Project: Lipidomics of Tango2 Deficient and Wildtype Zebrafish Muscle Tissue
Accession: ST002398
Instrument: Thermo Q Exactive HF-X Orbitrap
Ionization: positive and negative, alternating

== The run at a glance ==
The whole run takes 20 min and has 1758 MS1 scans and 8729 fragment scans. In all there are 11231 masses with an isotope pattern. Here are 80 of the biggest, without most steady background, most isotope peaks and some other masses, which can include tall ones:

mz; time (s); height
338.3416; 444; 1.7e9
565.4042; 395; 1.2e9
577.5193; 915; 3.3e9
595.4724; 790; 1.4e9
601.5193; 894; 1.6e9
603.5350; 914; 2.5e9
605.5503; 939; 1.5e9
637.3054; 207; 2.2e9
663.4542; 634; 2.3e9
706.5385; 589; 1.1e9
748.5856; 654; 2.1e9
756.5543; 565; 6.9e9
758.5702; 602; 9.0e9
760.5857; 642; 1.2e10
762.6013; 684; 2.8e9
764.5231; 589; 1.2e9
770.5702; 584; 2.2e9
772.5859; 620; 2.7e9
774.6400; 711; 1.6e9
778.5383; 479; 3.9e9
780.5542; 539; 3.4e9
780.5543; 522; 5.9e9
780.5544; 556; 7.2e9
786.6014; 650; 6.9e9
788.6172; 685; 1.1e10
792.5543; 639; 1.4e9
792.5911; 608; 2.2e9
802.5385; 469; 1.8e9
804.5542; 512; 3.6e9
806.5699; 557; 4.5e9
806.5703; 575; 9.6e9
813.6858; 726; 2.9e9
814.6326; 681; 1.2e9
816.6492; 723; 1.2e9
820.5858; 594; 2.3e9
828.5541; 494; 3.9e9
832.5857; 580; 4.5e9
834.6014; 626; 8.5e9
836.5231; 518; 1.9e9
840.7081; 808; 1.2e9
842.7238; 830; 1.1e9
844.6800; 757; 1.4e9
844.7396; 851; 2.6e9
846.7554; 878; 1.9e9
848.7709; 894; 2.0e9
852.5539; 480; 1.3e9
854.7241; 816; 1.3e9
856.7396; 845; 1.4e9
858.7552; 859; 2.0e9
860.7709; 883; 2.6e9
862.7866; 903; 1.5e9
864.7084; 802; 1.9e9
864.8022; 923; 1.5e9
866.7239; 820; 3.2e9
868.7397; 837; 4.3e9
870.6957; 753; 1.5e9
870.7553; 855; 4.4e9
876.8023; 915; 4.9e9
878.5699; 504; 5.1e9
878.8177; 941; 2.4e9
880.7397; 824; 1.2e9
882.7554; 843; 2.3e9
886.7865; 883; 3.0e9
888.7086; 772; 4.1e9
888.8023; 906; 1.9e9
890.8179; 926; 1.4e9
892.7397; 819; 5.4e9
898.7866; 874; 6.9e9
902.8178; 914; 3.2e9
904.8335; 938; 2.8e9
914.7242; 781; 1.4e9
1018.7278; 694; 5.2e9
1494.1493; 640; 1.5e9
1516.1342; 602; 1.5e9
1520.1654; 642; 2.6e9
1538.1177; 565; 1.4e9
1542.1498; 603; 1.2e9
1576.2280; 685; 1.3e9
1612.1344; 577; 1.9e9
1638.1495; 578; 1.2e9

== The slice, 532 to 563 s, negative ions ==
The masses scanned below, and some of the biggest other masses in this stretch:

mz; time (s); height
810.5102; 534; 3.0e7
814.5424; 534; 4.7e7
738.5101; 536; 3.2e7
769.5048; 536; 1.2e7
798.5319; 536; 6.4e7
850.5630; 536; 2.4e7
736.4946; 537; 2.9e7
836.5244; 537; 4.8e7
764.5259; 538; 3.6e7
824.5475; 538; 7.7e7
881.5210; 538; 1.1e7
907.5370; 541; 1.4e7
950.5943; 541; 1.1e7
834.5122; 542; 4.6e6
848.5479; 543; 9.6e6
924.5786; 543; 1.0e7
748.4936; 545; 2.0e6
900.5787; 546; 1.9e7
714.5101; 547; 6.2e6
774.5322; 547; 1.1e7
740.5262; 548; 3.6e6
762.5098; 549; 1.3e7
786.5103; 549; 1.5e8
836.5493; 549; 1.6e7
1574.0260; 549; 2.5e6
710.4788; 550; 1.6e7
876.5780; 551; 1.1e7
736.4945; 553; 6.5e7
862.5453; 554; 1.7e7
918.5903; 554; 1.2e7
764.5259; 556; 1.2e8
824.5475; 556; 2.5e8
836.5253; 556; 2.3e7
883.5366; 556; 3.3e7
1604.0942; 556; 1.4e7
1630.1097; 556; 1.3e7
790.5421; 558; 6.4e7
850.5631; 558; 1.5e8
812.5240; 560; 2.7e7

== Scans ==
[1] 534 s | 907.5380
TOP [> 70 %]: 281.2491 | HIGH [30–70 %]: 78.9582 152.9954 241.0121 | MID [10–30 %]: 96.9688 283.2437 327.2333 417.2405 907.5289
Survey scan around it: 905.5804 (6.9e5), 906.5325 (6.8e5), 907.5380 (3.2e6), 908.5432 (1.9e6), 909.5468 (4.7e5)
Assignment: phosphatidylinositol; PI 18:1_22:6; C49H81O13P; [M-H]-.
Peaks:
  m/z 907.5289 C49H80O13P- (precursor)
  m/z 283.2437 C21H31-
  m/z 281.2491 C18H33O2-
  m/z 241.0121 C6H10O8P-

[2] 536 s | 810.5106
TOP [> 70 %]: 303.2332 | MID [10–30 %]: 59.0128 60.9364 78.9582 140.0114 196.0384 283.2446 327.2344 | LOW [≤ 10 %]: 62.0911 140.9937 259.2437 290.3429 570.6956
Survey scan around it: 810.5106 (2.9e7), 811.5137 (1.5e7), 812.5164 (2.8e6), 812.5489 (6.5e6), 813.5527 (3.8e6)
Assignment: Fragments are those of a phosphatidylethanolamine. Mass fits PE 20:4_22:6, C47H74NO8P, as [M-H]-.
Peaks:
  m/z 327.2344 C22H31O2-
  m/z 303.2332 C20H31O2-
  m/z 283.2446 C21H31-
  m/z 259.2437 C19H31-
  m/z 196.0384 C5H11NO5P-
  m/z 140.0114 C6H4O4-•

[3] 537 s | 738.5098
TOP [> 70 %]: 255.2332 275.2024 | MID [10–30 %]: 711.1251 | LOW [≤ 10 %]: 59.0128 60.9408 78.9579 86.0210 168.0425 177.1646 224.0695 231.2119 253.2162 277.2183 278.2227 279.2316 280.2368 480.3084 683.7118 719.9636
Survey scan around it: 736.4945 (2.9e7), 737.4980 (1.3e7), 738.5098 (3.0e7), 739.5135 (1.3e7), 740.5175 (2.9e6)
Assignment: Ion formula probably C41H73NO8P-.
Peaks:
  m/z 277.2183 C18H29O2-
  m/z 275.2024 C18H27O2-
  m/z 255.2332 C16H31O2-
  m/z 231.2119 C17H27-
  m/z 224.0695 C7H15NO5P-

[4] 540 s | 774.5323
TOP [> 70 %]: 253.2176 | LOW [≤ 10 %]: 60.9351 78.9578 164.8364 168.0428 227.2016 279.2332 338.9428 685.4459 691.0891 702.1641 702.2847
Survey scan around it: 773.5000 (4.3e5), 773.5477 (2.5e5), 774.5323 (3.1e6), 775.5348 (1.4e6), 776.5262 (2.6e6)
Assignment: Lipid PC 32:2 (C40H76NO8P, [M+HCOO]-); chains and positions are not fixed. Estimated probability 0.92.
Peaks:
  m/z 279.2332 C18H31O2-
  m/z 253.2176 C16H29O2-

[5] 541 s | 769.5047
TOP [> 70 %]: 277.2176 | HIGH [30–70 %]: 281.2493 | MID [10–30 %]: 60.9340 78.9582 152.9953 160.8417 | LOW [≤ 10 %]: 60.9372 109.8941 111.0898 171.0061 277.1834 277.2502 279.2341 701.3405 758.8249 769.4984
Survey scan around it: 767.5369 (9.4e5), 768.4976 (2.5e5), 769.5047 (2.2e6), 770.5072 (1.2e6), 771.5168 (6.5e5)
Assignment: PG 18:1_18:3, C42H75O10P, [M-H]-; phosphatidylglycerol (or its isomer BMP) by its class-specific fragments.
Peaks:
  m/z 769.4984 C42H74O10P- (precursor)
  m/z 281.2493 C18H33O2-
  m/z 279.2341 C18H31O2-
  m/z 277.2176 C18H29O2-

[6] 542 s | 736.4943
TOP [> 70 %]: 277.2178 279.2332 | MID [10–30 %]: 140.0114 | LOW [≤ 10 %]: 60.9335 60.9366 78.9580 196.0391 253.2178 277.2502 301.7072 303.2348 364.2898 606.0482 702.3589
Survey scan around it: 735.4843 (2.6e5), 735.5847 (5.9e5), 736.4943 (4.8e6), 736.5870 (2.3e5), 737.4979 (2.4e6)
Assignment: The fragments point to phosphatidylethanolamine: PE 18:2_18:3, C41H72NO8P, [M-H]-. Chain lengths come from the fragments; sn-positions and double-bond positions are open.
Peaks:
  m/z 303.2348 C20H31O2-
  m/z 279.2332 C18H31O2-
  m/z 277.2178 C18H29O2-
  m/z 253.2178 C16H29O2-
  m/z 196.0391 C5H11NO5P-
  m/z 140.0114 C6H4O4-•

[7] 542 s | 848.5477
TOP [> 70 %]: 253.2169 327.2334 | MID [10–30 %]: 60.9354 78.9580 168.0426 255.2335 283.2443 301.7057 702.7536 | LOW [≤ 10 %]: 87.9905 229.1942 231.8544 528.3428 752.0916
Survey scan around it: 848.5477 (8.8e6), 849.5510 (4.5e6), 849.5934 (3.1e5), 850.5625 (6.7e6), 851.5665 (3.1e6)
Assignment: Composition C47H79NO10P-; not identified further.

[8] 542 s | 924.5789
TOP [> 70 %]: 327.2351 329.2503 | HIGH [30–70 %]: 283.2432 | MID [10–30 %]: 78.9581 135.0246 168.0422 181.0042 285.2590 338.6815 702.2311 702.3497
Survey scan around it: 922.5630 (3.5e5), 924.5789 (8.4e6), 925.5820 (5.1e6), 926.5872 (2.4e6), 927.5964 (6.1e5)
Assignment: Likely the lipid PC 44:11 (C52H82NO8P, [M+HCOO]-). A better scan would help confirm this. Estimated probability 0.74.
Peaks:
  m/z 329.2503 C22H33O2-
  m/z 327.2351 C22H31O2-
  m/z 285.2590 C21H33-

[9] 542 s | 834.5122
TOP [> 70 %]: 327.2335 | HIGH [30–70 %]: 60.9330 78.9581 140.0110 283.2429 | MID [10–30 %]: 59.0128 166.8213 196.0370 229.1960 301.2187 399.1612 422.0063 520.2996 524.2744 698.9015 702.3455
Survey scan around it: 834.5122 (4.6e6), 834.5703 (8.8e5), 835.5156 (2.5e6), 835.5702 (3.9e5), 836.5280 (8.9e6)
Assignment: Level 3: PE 22:6_22:6 | C49H74NO8P | [M-H]-.
Peaks:
  m/z 520.2996 C32H43NO3P-
  m/z 399.1612 C26H23O4-
  m/z 327.2335 C22H31O2-
  m/z 301.2187 C20H29O2-

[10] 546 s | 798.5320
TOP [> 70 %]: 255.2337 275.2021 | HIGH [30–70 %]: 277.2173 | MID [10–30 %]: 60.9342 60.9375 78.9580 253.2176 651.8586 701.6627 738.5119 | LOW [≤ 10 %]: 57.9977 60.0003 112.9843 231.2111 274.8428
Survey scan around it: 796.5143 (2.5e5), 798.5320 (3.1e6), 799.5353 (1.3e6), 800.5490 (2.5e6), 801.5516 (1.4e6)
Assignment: Lipid: PC 16:0_18:4 (C42H76NO8P, [M+HCOO]-).
Peaks:
  m/z 738.5119 C41H73NO8P- (C2H4O2 lost)
  m/z 275.2021 C18H27O2-
  m/z 255.2337 C16H31O2-
  m/z 253.2176 C16H29O2-

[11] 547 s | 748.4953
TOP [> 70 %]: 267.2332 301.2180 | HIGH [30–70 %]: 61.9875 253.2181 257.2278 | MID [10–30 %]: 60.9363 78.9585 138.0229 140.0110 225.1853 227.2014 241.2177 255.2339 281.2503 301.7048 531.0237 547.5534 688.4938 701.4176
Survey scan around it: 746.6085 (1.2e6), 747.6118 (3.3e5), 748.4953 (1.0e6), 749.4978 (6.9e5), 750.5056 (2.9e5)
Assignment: The fragments point to phosphatidylethanolamine: PE 17:1_20:5, C42H72NO8P, [M-H]-.
Peaks:
  m/z 301.2180 C20H29O2-
  m/z 281.2503 C18H33O2-
  m/z 267.2332 C17H31O2-
  m/z 257.2278 C19H29-
  m/z 255.2339 C16H31O2-
  m/z 253.2181 C16H29O2-
  m/z 241.2177 C15H29O2-
  m/z 78.9585 O3P-

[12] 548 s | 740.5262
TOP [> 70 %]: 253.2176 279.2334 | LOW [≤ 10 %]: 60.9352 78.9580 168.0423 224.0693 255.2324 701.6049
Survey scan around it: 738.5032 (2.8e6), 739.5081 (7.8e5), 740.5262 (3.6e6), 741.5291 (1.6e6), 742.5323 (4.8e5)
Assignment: Likely formula C41H76NO8P ([M-H]-, ion C41H75NO8P-). Estimated probability 0.99. Likely class: Glycerophospholipids.
Peaks:
  m/z 279.2334 C18H31O2-
  m/z 253.2176 C16H29O2-

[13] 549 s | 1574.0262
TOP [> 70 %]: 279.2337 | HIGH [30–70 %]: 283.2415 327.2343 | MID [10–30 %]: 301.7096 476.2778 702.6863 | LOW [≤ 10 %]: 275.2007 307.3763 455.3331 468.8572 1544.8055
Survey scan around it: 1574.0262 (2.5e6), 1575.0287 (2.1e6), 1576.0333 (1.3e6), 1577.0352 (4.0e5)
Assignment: Lipid PE 40:8 (C45H74NO8P, [2M-H]-); chains and positions are not fixed. Another ion of the same compound would help confirm this. Estimated probability 0.93.
Peaks:
  m/z 279.2337 C18H31O2-

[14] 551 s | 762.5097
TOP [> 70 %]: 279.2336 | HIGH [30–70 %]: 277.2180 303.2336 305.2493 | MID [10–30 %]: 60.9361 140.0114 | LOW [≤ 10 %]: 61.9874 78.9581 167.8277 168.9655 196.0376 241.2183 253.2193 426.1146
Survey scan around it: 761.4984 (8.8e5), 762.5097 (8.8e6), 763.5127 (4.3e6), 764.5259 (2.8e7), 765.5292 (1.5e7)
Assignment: phosphatidylethanolamine; PE 38:6; C43H74NO8P; [M-H]-.
Peaks:
  m/z 305.2493 C20H33O2-
  m/z 303.2336 C20H31O2-
  m/z 279.2336 C18H31O2-
  m/z 277.2180 C18H29O2-
  m/z 253.2193 C16H29O2-
  m/z 241.2183 C15H29O2-
  m/z 140.0114 C6H4O4-•

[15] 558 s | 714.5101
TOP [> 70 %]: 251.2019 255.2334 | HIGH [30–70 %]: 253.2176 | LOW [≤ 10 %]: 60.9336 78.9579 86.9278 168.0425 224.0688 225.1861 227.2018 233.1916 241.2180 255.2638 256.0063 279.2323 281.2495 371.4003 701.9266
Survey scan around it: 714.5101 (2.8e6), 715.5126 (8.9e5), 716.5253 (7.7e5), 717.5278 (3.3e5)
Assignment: Lipid PE 34:2 (C39H74NO8P, [M-H]-); chains and positions are not fixed. Estimated probability 0.94.
Peaks:
  m/z 281.2495 C18H33O2-
  m/z 255.2334 C16H31O2-
  m/z 253.2176 C16H29O2-
  m/z 251.2019 C16H27O2-
  m/z 227.2018 C14H27O2-
  m/z 225.1861 C14H25O2-

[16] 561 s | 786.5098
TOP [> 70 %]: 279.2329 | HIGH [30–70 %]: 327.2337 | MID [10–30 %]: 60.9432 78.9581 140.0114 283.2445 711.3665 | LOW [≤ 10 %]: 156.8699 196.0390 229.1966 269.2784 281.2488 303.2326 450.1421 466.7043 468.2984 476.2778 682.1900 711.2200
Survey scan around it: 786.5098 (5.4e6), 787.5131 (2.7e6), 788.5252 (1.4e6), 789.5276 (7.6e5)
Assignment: Comes out with scan 13, and together they fit one molecule, C45H74NO8P, as [2M-H]- there and [M-H]- here. Fragments are those of a phosphatidylethanolamine. Mass fits PE 18:2_22:6, C45H74NO8P, as [M-H]-.
Peaks:
  m/z 327.2337 C22H31O2-
  m/z 283.2445 C21H31-
  m/z 281.2488 C18H33O2-
  m/z 229.1966 C17H25-
  m/z 196.0390 C5H11NO5P-
  m/z 140.0114 C6H4O4-•

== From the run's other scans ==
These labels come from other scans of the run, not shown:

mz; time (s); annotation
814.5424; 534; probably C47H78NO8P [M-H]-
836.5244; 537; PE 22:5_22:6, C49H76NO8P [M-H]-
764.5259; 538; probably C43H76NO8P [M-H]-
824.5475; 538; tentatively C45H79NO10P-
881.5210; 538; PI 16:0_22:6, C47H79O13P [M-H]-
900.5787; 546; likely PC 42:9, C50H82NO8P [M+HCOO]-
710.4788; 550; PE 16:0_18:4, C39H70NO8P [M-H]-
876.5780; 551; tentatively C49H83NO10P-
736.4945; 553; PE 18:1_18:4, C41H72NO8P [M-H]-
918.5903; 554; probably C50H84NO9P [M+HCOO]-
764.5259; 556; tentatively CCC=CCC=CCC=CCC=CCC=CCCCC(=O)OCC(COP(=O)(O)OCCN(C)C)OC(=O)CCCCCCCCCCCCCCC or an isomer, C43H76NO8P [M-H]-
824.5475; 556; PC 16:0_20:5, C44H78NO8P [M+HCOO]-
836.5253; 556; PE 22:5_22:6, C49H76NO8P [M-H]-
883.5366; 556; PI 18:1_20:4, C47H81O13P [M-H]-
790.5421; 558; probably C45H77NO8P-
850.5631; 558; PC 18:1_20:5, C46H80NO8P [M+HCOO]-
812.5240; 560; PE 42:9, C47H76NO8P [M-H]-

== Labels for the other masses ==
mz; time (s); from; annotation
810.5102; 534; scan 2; PE 20:4_22:6, C47H74NO8P [M-H]-
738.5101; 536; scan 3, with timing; C41H73NO8P-, probably an in-source fragment of the molecule that gives 798.5319 (PC 16:0_18:4)
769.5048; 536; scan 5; PG 18:1_18:3 or its isomer BMP, C42H75O10P [M-H]-
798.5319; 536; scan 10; PC 16:0_18:4, C42H76NO8P [M+HCOO]-
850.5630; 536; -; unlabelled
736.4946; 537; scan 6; PE 18:2_18:3, C41H72NO8P [M-H]-
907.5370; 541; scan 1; PI 18:1_22:6, C49H81O13P [M-H]-
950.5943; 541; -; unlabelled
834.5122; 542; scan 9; PE 22:6_22:6, C49H74NO8P [M-H]-
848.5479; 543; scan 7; probably C47H79NO10P-
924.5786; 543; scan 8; likely PC 44:11, C52H82NO8P [M+HCOO]-
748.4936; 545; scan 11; PE 17:1_20:5, C42H72NO8P [M-H]-
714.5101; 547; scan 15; PE 34:2, C39H74NO8P [M-H]-
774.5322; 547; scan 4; PC 32:2, C40H76NO8P [M+HCOO]-
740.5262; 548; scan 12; probably C41H76NO8P [M-H]-
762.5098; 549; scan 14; PE 38:6, C43H74NO8P [M-H]-
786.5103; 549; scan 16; PE 18:2_22:6, C45H74NO8P [M-H]-
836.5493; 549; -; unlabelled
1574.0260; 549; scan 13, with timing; probably [2M-H]- of the molecule that gives 786.5103 (PE 18:2_22:6)
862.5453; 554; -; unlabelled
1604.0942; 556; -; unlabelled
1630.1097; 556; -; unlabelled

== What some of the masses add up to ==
- At 536 s, 2 masses probably come from one molecule, PC 16:0_18:4 (C42H76NO8P): 798.5319 [M+HCOO]- and 738.5101 fragment.
- At 549 s, 2 masses probably come from one molecule, PE 18:2_22:6 (C45H74NO8P): 786.5103 [M-H]- and 1574.0260 [2M-H]-.